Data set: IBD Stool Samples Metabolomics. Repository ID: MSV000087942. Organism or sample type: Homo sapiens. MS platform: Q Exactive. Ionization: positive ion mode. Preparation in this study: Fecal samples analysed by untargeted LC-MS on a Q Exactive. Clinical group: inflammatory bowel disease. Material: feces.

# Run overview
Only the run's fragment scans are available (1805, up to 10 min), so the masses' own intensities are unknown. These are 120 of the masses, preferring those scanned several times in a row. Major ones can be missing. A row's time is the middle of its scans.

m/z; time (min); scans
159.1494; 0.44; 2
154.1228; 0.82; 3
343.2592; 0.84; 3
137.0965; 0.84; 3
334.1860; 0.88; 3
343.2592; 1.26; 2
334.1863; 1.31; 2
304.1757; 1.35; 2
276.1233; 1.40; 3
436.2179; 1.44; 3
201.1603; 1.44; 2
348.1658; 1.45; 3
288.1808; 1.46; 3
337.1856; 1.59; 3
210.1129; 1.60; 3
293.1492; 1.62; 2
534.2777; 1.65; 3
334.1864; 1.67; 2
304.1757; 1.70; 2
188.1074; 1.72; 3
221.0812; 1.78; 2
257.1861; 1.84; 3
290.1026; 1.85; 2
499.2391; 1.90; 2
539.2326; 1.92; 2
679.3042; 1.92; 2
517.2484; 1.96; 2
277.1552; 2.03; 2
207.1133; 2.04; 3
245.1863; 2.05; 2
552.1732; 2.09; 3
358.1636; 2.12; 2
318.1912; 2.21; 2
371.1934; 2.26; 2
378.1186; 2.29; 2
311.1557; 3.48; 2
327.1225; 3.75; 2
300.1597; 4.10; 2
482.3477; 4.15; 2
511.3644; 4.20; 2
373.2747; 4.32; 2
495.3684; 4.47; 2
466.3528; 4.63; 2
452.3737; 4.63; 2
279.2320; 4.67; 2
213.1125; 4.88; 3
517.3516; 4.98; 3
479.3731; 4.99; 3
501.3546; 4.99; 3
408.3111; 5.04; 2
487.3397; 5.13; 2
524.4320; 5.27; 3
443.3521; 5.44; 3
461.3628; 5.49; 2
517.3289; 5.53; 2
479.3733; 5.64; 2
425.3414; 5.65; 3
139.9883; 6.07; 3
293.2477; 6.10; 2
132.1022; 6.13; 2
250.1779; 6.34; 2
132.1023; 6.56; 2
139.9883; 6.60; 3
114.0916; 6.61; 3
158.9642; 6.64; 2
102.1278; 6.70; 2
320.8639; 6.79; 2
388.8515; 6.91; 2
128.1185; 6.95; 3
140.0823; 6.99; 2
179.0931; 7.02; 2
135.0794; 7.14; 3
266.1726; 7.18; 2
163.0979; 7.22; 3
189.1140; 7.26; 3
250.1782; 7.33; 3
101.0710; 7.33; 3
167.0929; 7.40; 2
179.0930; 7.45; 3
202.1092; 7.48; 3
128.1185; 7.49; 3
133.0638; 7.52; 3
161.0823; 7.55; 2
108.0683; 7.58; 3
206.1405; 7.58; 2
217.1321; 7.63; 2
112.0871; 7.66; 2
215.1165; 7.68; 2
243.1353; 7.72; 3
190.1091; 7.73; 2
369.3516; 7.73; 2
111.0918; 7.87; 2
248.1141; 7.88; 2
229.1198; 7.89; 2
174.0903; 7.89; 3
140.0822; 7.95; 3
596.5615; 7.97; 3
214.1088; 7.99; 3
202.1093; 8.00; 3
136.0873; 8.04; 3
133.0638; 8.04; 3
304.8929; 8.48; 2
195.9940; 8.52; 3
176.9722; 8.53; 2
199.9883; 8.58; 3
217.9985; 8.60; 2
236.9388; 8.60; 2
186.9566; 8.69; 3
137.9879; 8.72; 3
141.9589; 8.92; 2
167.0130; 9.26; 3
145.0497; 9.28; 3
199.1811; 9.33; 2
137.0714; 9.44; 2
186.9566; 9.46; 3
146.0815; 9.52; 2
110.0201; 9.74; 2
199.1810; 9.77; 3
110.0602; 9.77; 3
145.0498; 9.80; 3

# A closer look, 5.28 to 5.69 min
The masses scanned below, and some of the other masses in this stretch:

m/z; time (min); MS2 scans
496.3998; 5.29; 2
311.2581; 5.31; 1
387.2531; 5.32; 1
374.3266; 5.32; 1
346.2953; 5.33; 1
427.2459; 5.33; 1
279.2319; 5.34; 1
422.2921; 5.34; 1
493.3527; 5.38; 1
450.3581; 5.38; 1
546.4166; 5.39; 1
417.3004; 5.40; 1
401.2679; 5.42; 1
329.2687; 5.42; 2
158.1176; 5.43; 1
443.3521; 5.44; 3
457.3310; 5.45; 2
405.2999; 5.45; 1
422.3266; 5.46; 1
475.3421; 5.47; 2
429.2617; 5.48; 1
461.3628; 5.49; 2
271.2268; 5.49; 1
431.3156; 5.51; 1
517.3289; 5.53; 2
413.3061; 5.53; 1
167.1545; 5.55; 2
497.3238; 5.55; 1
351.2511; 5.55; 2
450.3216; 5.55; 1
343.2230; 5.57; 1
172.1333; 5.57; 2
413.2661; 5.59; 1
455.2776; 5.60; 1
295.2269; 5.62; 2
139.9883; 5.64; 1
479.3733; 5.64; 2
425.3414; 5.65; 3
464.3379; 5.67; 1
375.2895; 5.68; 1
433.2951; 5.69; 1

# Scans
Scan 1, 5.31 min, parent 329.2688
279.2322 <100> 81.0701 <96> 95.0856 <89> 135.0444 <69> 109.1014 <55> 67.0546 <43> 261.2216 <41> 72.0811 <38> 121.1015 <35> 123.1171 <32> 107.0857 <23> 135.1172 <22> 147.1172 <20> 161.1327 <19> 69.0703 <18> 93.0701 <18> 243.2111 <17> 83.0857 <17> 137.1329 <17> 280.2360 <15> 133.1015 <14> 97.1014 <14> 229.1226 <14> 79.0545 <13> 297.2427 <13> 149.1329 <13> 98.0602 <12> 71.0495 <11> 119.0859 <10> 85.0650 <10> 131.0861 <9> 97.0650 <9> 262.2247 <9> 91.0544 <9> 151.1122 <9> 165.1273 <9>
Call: Composition C19H37O4+; not identified further. Confidence 0.99.
Peak formulas, by exact mass: 67.0546 = C5H7+; 69.0703 = C5H9+; 71.0495 = C4H7O+; 79.0545 = C6H7+; 81.0701 = C6H9+; 83.0857 = C6H11+; 85.0650 = C5H9O+; 91.0544 = C7H7+; 93.0701 = C7H9+; 95.0856 = C7H11+; 97.0650 = C6H9O+; 97.1014 = C7H13+; 107.0857 = C8H11+; 109.1014 = C8H13+; 119.0859 = C9H11+; 121.1015 = C9H13+; 123.1171 = C9H15+; 131.0861 = C10H11+; 133.1015 = C10H13+; 135.1172 = C10H15+; 137.1329 = C10H17+ loss of C9H20O4; 147.1172 = C11H15+; 149.1329 = C11H17+; 151.1122 = C10H15O+; 161.1327 = C12H17+; 165.1273 = C11H17O+; 243.2111 = C18H27+; 261.2216 = C18H29O+; 279.2322 = C18H31O2+; 297.2427 = C18H33O3+ loss of CH4O

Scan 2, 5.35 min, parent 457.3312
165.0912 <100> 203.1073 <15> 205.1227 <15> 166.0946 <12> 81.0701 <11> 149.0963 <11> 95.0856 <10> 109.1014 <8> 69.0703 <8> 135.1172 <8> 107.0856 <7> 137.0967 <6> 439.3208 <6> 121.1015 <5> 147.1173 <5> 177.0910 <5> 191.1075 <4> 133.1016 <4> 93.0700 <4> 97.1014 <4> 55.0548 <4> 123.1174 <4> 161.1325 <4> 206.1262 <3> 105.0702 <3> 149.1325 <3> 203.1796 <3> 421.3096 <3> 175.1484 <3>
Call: Composition C29H45O4+; not identified further. Confidence 1.00. Class: Prenol lipids.
Peak formulas, by exact mass: 69.0703 = C5H9+; 81.0701 = C6H9+; 93.0700 = C7H9+; 95.0856 = C7H11+; 107.0856 = C8H11+; 109.1014 = C8H13+; 121.1015 = C9H13+; 133.1016 = C10H13+; 135.1172 = C10H15+; 137.0967 = C9H13O+; 147.1173 = C11H15+; 149.0963 = C10H13O+; 165.0912 = C10H13O2+; 177.0910 = C11H13O2+; 191.1075 = C12H15O2+; 203.1073 = C13H15O2+; 205.1227 = C13H17O2+; 439.3208 = C29H43O3+ loss of H2O

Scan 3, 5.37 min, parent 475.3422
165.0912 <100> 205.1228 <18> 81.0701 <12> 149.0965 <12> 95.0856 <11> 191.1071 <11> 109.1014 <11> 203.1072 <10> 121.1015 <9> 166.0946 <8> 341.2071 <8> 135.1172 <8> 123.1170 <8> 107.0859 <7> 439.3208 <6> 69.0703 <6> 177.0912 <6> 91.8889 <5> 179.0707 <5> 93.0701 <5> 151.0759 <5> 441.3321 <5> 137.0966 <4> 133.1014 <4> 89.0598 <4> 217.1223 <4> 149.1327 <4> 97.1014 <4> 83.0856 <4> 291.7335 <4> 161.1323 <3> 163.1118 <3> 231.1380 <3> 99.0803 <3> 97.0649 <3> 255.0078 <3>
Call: Composition C29H47O5+; not identified further. Confidence 0.99. Class: Prenol lipids.
Peak formulas, by exact mass: 69.0703 = C5H9+; 81.0701 = C6H9+; 93.0701 = C7H9+; 95.0856 = C7H11+; 107.0859 = C8H11+; 109.1014 = C8H13+; 121.1015 = C9H13+; 123.1170 = C9H15+; 133.1014 = C10H13+; 135.1172 = C10H15+; 137.0966 = C9H13O+; 149.0965 = C10H13O+; 151.0759 = C9H11O2+; 165.0912 = C10H13O2+; 177.0912 = C11H13O2+; 179.0707 = C10H11O3+; 191.1071 = C12H15O2+; 203.1072 = C13H15O2+; 205.1228 = C13H17O2+; 217.1223 = C14H17O2+; 439.3208 = C29H43O3+ loss of 2 H2O

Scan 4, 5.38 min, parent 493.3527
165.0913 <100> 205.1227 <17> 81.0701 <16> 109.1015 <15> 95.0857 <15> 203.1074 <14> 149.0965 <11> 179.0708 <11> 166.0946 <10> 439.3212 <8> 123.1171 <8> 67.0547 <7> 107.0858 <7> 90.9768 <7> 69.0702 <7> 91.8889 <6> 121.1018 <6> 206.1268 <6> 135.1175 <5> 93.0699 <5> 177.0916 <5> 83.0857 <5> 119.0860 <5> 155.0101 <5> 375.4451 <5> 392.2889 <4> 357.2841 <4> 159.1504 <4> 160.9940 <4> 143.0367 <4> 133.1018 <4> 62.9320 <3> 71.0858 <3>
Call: Likely formula C29H48O6 ([M+H]+, ion C29H49O6+). Confidence 0.91. Class: Prenol lipids.
Peak formulas, by exact mass: 67.0547 = C5H7+; 69.0702 = C5H9+; 81.0701 = C6H9+; 83.0857 = C6H11+; 93.0699 = C7H9+; 95.0857 = C7H11+; 107.0858 = C8H11+; 109.1015 = C8H13+; 119.0860 = C9H11+; 121.1018 = C9H13+; 123.1171 = C9H15+; 135.1175 = C10H15+; 149.0965 = C10H13O+; 165.0913 = C10H13O2+; 177.0916 = C11H13O2+; 179.0708 = C10H11O3+; 203.1074 = C13H15O2+; 205.1227 = C13H17O2+; 439.3212 = C29H43O3+ loss of 3 H2O

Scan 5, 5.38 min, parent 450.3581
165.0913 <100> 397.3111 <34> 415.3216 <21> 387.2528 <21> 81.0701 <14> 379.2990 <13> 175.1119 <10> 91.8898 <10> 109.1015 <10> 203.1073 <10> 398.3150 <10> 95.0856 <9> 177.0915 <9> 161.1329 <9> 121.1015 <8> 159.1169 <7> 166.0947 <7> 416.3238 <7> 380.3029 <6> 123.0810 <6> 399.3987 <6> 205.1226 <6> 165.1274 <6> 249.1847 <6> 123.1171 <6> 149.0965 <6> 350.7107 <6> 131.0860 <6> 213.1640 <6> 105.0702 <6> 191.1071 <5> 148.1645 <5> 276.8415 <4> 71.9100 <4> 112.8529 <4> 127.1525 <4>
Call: Likely formula C27H44O4 ([M+NH4]+, ion C27H48NO4+). Confidence 0.91.
Peak formulas, by exact mass: 81.0701 = C6H9+; 95.0856 = C7H11+; 105.0702 = C8H9+; 109.1015 = C8H13+; 121.1015 = C9H13+; 123.0810 = C8H11O+; 123.1171 = C9H15+; 131.0860 = C10H11+; 149.0965 = C10H13O+; 159.1169 = C12H15+; 161.1329 = C12H17+; 165.0913 = C10H13O2+; 165.1274 = C11H17O+; 175.1119 = C12H15O+; 177.0915 = C11H13O2+; 191.1071 = C12H15O2+; 203.1073 = C13H15O2+; 205.1226 = C13H17O2+; 213.1640 = C16H21+; 249.1847 = C16H25O2+; 379.2990 = C27H39O+; 397.3111 = C27H41O2+ loss of 2 H2O + NH3; 415.3216 = C27H43O3+ loss of H2O + NH3
Ranked candidates for C27H44O4 [M+NH4]+: Cc1c(C)c2c(c(C)c1O)CCC(C)(CCCC(C)CCCC(C)CCCC(=O)O)O2 (21%); 3beta,7alpha-Dihydroxy-5-cholestenoate, CC(CCCC(C)C1CCC2C3C(O)C=C4CC(O)CCC4(C)C3CCC12C)C(=O)O (4%); CCC1C(=O)C2C3CCC(C(C)CCC(=O)O)C3(C)CCC2C2(C)CCC(O)CC12C (4%); Calcitetrol, C=C1C(=CC=C2CCCC3(C)C2CCC3C(C)CCC(O)C(C)(C)O)CC(O)CC1O (3%); none of these (68%)

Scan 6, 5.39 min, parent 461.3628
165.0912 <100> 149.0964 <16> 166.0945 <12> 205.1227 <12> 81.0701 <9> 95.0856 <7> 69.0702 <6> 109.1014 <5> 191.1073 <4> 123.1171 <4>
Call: Composition C29H49O4+; not identified further. Confidence 0.97. Class: Prenol lipids.
Peak formulas, by exact mass: 69.0702 = C5H9+; 81.0701 = C6H9+; 95.0856 = C7H11+; 109.1014 = C8H13+; 149.0964 = C10H13O+; 165.0912 = C10H13O2+; 205.1227 = C13H17O2+

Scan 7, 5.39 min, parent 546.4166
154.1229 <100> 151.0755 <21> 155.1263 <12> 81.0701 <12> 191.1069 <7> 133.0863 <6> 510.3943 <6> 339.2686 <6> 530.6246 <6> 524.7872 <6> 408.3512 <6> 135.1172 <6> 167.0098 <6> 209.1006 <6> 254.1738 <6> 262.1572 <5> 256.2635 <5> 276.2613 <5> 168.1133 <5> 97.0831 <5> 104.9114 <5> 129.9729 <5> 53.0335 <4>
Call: Ion formula probably C33H56NO5+. Confidence 0.74.
Peak formulas, by exact mass: 81.0701 = C6H9+; 135.1172 = C10H15+; 151.0755 = C9H11O2+; 154.1229 = C9H16NO+; 191.1069 = C12H15O2+; 256.2635 = C16H34NO+; 339.2686 = C24H35O+; 510.3943 = C33H52NO3+ loss of 2 H2O

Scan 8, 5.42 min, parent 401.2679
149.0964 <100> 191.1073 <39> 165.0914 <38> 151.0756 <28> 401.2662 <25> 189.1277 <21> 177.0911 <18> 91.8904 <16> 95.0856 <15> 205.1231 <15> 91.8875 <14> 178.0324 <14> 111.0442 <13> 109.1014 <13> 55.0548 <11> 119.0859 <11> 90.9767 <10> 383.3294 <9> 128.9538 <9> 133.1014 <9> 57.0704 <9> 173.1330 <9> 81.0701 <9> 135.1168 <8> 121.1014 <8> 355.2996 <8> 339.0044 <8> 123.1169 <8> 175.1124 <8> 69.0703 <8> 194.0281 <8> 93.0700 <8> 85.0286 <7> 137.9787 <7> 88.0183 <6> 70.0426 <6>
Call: Small ions: 173.1330 C13H17+, 165.0914 C10H13O2+, 149.0964 C10H13O+, 135.1168 C10H15+, 133.1014 C10H13+, 123.1169 C9H15+, 121.1014 C9H13+, 119.0859 C9H11+, 111.0442 C6H7O2+, 109.1014 C8H13+, 95.0856 C7H11+, 93.0700 C7H9+, 85.0286 C4H5O2+, 81.0701 C6H9+, 69.0703 C5H9+, 57.0704 C4H9+, 55.0548 C4H7+. Formula candidates: C25H37O4+, score 0.23.

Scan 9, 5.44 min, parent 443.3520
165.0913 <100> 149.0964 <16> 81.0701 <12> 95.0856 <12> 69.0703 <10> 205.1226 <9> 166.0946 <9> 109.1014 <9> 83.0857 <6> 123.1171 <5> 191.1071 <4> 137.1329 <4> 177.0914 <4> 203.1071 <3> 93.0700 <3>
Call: Composition C29H47O3+; not identified further. Confidence 1.00. Class: Prenol lipids.
Peak formulas, by exact mass: 69.0703 = C5H9+; 81.0701 = C6H9+; 83.0857 = C6H11+; 95.0856 = C7H11+; 109.1014 = C8H13+; 123.1171 = C9H15+; 137.1329 = C10H17+; 149.0964 = C10H13O+; 165.0913 = C10H13O2+; 177.0914 = C11H13O2+; 191.1071 = C12H15O2+; 205.1226 = C13H17O2+

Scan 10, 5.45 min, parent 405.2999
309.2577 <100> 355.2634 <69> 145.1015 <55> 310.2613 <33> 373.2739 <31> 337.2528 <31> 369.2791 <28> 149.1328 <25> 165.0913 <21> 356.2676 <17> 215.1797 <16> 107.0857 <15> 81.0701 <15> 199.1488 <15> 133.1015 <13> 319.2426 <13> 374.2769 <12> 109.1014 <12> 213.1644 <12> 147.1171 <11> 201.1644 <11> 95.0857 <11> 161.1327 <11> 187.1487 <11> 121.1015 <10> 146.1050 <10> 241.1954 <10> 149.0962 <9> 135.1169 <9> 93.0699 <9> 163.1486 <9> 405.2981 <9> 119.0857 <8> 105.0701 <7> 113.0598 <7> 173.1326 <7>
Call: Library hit: methyl (3alpha)-3-hydroxy-12-oxocholan-24-oate; C25H40O4; [M+H]+; COC(=O)CCC(C)C1CCC2C3CCC4CC(O)CCC4(C)C3CC(=O)C12C.
Peak formulas, by exact mass: 81.0701 = C6H9+; 93.0699 = C7H9+; 95.0857 = C7H11+; 105.0701 = C8H9+; 107.0857 = C8H11+; 109.1014 = C8H13+; 113.0598 = C6H9O2+; 119.0857 = C9H11+; 121.1015 = C9H13+; 133.1015 = C10H13+; 135.1169 = C10H15+; 145.1015 = C11H13+; 147.1171 = C11H15+; 149.1328 = C11H17+; 161.1327 = C12H17+; 163.1486 = C12H19+; 173.1326 = C13H17+; 187.1487 = C14H19+; 199.1488 = C15H19+; 201.1644 = C15H21+; 213.1644 = C16H21+ loss of C9H20O4; 215.1797 = C16H23+ loss of C9H18O4; 241.1954 = C18H25+ loss of C7H16O4; 309.2577 = C23H33+; 319.2426 = C24H31+; 337.2528 = C24H33O+; 355.2634 = C24H35O2+; 369.2791 = C25H37O2+ loss of 2 H2O; 373.2739 = C24H37O3+ loss of CH4O; 405.2981 = C25H41O4+ precursor

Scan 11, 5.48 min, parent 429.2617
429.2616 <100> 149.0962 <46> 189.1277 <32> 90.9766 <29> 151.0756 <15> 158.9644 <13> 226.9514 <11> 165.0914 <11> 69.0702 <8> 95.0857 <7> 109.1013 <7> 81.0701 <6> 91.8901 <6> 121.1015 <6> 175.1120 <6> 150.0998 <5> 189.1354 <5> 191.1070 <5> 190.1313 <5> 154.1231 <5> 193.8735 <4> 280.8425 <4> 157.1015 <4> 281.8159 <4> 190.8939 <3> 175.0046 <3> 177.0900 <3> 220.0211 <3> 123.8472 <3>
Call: Small ions: 165.0914 C10H13O2+, 157.1015 C12H13+, 154.1231 C9H16NO+, 149.0962 C10H13O+, 121.1015 C9H13+, 109.1013 C8H13+, 95.0857 C7H11+, 81.0701 C6H9+, 69.0702 C5H9+.

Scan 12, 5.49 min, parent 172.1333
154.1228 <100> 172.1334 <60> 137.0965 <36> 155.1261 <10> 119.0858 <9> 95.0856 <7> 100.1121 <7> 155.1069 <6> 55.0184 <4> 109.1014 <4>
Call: [M+H]+, C9H17NO2, NCC1(CC(=O)O)CCCCC1, gabapentin [level 2].
Peak formulas, by exact mass: 55.0184 = C3H3O+ loss of C6H15NO; 95.0856 = C7H11+ loss of C2H7NO2; 109.1014 = C8H13+ loss of CH5NO2; 119.0858 = C9H11+ loss of 2 H2O + NH3; 137.0965 = C9H13O+ loss of H2O + NH3; 154.1228 = C9H16NO+ loss of H2O; 155.1069 = C9H15O2+ loss of NH3; 172.1334 = C9H18NO2+ precursor

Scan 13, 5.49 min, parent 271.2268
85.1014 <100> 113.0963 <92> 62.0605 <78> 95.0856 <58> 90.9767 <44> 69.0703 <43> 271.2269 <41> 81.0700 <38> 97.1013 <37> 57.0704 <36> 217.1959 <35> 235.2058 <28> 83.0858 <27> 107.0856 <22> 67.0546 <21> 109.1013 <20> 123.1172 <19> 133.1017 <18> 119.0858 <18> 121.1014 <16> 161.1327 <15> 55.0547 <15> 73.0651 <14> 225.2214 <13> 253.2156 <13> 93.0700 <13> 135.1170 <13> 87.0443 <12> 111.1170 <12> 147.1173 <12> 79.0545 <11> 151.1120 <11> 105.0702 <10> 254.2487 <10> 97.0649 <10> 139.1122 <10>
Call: Likely formula C16H30O3 ([M+H]+, ion C16H31O3+). Confidence 0.92.
Peak formulas, by exact mass: 55.0547 = C4H7+; 57.0704 = C4H9+; 67.0546 = C5H7+; 69.0703 = C5H9+; 73.0651 = C4H9O+ loss of C12H22O2; 79.0545 = C6H7+; 81.0700 = C6H9+ loss of C10H22O3; 83.0858 = C6H11+ loss of C10H20O3; 85.1014 = C6H13+ loss of C10H18O3; 87.0443 = C4H7O2+ loss of C12H24O; 93.0700 = C7H9+; 95.0856 = C7H11+ loss of C9H20O3; 97.0649 = C6H9O+ loss of C10H22O2; 97.1013 = C7H13+ loss of C9H18O3; 105.0702 = C8H9+; 107.0856 = C8H11+; 109.1013 = C8H13+ loss of C8H18O3; 111.1170 = C8H15+ loss of C8H16O3; 113.0963 = C7H13O+ loss of C9H18O2; 119.0858 = C9H11+; 121.1014 = C9H13+; 123.1172 = C9H15+ loss of C7H16O3; 133.1017 = C10H13+; 135.1170 = C10H15+; 139.1122 = C9H15O+ loss of C7H16O2; 147.1173 = C11H15+; 217.1959 = C16H25+ loss of 3 H2O; 225.2214 = C15H29O+ loss of CH2O2; 235.2058 = C16H27O+ loss of 2 H2O; 271.2269 = C16H31O3+ precursor

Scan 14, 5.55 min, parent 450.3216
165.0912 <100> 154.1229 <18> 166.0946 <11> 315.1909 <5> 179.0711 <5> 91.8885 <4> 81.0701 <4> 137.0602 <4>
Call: Composition C26H44NO5+; not identified further. Confidence 0.93.
Peak formulas, by exact mass: 154.1229 = C9H16NO+; 165.0912 = C10H13O2+; 179.0711 = C10H11O3+

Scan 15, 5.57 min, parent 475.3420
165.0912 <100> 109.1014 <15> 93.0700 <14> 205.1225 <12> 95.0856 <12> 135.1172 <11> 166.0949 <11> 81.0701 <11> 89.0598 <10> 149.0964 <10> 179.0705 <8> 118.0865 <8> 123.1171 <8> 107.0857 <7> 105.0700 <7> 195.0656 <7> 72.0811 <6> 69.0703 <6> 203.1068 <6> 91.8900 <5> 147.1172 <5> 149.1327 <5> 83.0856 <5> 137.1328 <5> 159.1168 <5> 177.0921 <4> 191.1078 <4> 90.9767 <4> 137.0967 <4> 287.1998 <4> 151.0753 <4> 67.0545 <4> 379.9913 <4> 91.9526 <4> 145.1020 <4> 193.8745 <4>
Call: Composition C29H47O5+; not identified further. Confidence 0.96. Class: Prenol lipids.
Peak formulas, by exact mass: 69.0703 = C5H9+; 81.0701 = C6H9+; 83.0856 = C6H11+; 93.0700 = C7H9+; 95.0856 = C7H11+; 105.0700 = C8H9+; 107.0857 = C8H11+; 109.1014 = C8H13+; 123.1171 = C9H15+; 135.1172 = C10H15+; 137.0967 = C9H13O+; 137.1328 = C10H17+; 147.1172 = C11H15+; 149.0964 = C10H13O+; 149.1327 = C11H17+; 159.1168 = C12H15+; 165.0912 = C10H13O2+; 177.0921 = C11H13O2+; 179.0705 = C10H11O3+; 191.1078 = C12H15O2+; 195.0656 = C10H11O4+; 203.1068 = C13H15O2+; 205.1225 = C13H17O2+

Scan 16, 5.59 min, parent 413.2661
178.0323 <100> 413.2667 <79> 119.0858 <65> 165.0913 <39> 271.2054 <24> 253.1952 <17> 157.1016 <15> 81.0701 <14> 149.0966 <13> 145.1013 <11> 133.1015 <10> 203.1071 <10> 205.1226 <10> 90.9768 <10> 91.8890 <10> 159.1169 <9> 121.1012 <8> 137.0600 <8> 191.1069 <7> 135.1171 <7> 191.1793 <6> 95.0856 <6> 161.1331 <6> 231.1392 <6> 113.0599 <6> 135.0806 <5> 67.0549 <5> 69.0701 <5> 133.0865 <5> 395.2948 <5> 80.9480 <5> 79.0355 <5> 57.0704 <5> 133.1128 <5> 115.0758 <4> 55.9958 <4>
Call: Ion formula probably C24H38NaO4+. This scan alone may not settle the call. Confidence 0.74.
Peak formulas, by exact mass: 57.0704 = C4H9+; 67.0549 = C5H7+; 69.0701 = C5H9+; 81.0701 = C6H9+; 95.0856 = C7H11+; 113.0599 = C6H9O2+; 115.0758 = C6H11O2+; 119.0858 = C9H11+; 121.1012 = C9H13+; 133.1015 = C10H13+; 135.0806 = C9H11O+; 135.1171 = C10H15+; 137.0600 = C8H9O2+; 145.1013 = C11H13+; 149.0966 = C10H13O+; 157.1016 = C12H13+; 159.1169 = C12H15+; 161.1331 = C12H17+; 165.0913 = C10H13O2+; 191.1069 = C12H15O2+; 191.1793 = C14H23+; 203.1071 = C13H15O2+; 205.1226 = C13H17O2+; 231.1392 = C15H19O2+ loss of C9H19NaO2; 253.1952 = C19H25+; 271.2054 = C19H27O+ loss of C5H11NaO3; 413.2667 = C24H38NaO4+ precursor
Ranked candidates for C24H38O4 [M+Na]+: C=C1CCC2C(C)(C)CCCC2(C)C1CC=C(CCOC(C)=O)COC(C)=O (11%); C=C1CCCC2C1(C)CCC(C)C2(C)CC=C(CCOC(C)=O)COC(C)=O (10%); Apocholic acid, CC(CCC(=O)O)C1CCC2=C3CCC4CC(O)CCC4(C)C3CC(O)C21C (6%); none of these (73%)

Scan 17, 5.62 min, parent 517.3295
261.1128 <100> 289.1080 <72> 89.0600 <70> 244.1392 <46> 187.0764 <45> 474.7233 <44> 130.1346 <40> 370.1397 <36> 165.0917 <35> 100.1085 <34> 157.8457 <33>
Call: Ion formula probably C29H50KO5+. This ion alone may not settle the call.

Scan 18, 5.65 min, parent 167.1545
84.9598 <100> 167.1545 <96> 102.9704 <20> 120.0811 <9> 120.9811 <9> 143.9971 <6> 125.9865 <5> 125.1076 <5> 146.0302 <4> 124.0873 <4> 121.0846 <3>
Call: Ion formula probably C10H19N2+. The call may need more than this one scan. Some main peaks are unassigned, so the spectrum may be mixed.

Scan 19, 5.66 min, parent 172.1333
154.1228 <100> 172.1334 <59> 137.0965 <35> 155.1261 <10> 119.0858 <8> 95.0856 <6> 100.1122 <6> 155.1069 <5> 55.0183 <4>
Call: Level 2: gabapentin | C9H17NO2 | [M+H]+ | NCC1(CC(=O)O)CCCCC1. (Organic acids and derivatives > Carboxylic acids and derivatives).
Peak formulas, by exact mass: 55.0183 = C3H3O+ loss of C6H15NO; 95.0856 = C7H11+ loss of C2H7NO2; 119.0858 = C9H11+ loss of 2 H2O + NH3; 137.0965 = C9H13O+ loss of H2O + NH3; 154.1228 = C9H16NO+ loss of H2O; 155.1069 = C9H15O2+ loss of NH3; 172.1334 = C9H18NO2+ precursor

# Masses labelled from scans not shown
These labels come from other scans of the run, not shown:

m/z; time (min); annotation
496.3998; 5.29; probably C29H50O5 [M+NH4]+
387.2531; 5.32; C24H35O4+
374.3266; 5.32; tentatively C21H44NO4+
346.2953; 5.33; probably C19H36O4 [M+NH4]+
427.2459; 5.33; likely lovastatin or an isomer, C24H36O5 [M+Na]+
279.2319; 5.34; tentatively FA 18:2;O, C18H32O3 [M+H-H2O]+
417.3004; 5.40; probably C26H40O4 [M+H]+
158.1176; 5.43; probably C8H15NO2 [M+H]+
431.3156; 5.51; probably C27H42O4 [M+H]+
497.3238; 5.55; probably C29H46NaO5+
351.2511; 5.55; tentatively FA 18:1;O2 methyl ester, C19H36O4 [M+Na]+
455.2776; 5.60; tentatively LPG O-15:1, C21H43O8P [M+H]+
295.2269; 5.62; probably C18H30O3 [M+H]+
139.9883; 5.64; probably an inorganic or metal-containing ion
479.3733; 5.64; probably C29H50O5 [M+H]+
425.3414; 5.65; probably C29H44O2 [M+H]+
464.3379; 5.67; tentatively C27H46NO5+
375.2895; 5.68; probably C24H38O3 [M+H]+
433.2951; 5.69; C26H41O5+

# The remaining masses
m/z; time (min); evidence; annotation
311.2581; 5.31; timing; probably [M+H-H2O]+ of the molecule that gives 346.2953 (C19H36O4)
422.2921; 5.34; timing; probably [M+NH4]+ of the molecule that gives 427.2459 (likely lovastatin or an isomer)
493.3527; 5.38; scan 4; probably C29H48O6 [M+H]+
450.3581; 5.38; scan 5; probably C27H44O4 [M+NH4]+
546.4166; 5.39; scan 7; tentatively C33H56NO5+
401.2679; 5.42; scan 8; unlabelled
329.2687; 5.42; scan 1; C19H37O4+
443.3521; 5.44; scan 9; C29H47O3+
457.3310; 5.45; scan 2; C29H45O4+
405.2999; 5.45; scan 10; putatively methyl (3alpha)-3-hydroxy-12-oxocholan-24-oate, C25H40O4 [M+H]+
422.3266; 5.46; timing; probably [M+NH4]+ of the molecule that gives 405.2999 (C25H40O4)
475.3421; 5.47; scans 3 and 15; C29H47O5+
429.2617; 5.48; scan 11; unlabelled
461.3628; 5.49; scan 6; C29H49O4+
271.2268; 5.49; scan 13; probably C16H30O3 [M+H]+
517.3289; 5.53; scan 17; tentatively C29H50KO5+
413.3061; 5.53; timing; probably [M+H-H2O]+ of the molecule that gives 431.3156 (C27H42O4)
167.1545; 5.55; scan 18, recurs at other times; tentatively C10H19N2+ (the spectrum may be mixed) (perhaps background, or a peak's tail)
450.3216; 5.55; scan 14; C26H44NO5+
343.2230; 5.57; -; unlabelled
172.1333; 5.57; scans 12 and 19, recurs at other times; putatively gabapentin, C9H17NO2 [M+H]+ (perhaps background, or a peak's tail)
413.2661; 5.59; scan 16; tentatively C24H38NaO4+

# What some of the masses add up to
- At 5.33 min, 2 masses probably come from one molecule, C19H36O4: 346.2953 [M+NH4]+ and 311.2581 [M+H-H2O]+.
- At 5.33 min, 2 masses probably come from one molecule, likely lovastatin or an isomer (C24H36O5): 427.2459 [M+Na]+ and 422.2921 [M+NH4]+.
- At 5.45 min, 2 masses probably come from one molecule, putatively methyl (3alpha)-3-hydroxy-12-oxocholan-24-oate (C25H40O4): 405.2999 [M+H]+ and 422.3266 [M+NH4]+.
- At 5.51 min, 2 masses probably come from one molecule, C27H42O4: 431.3156 [M+H]+ and 413.3061 [M+H-H2O]+.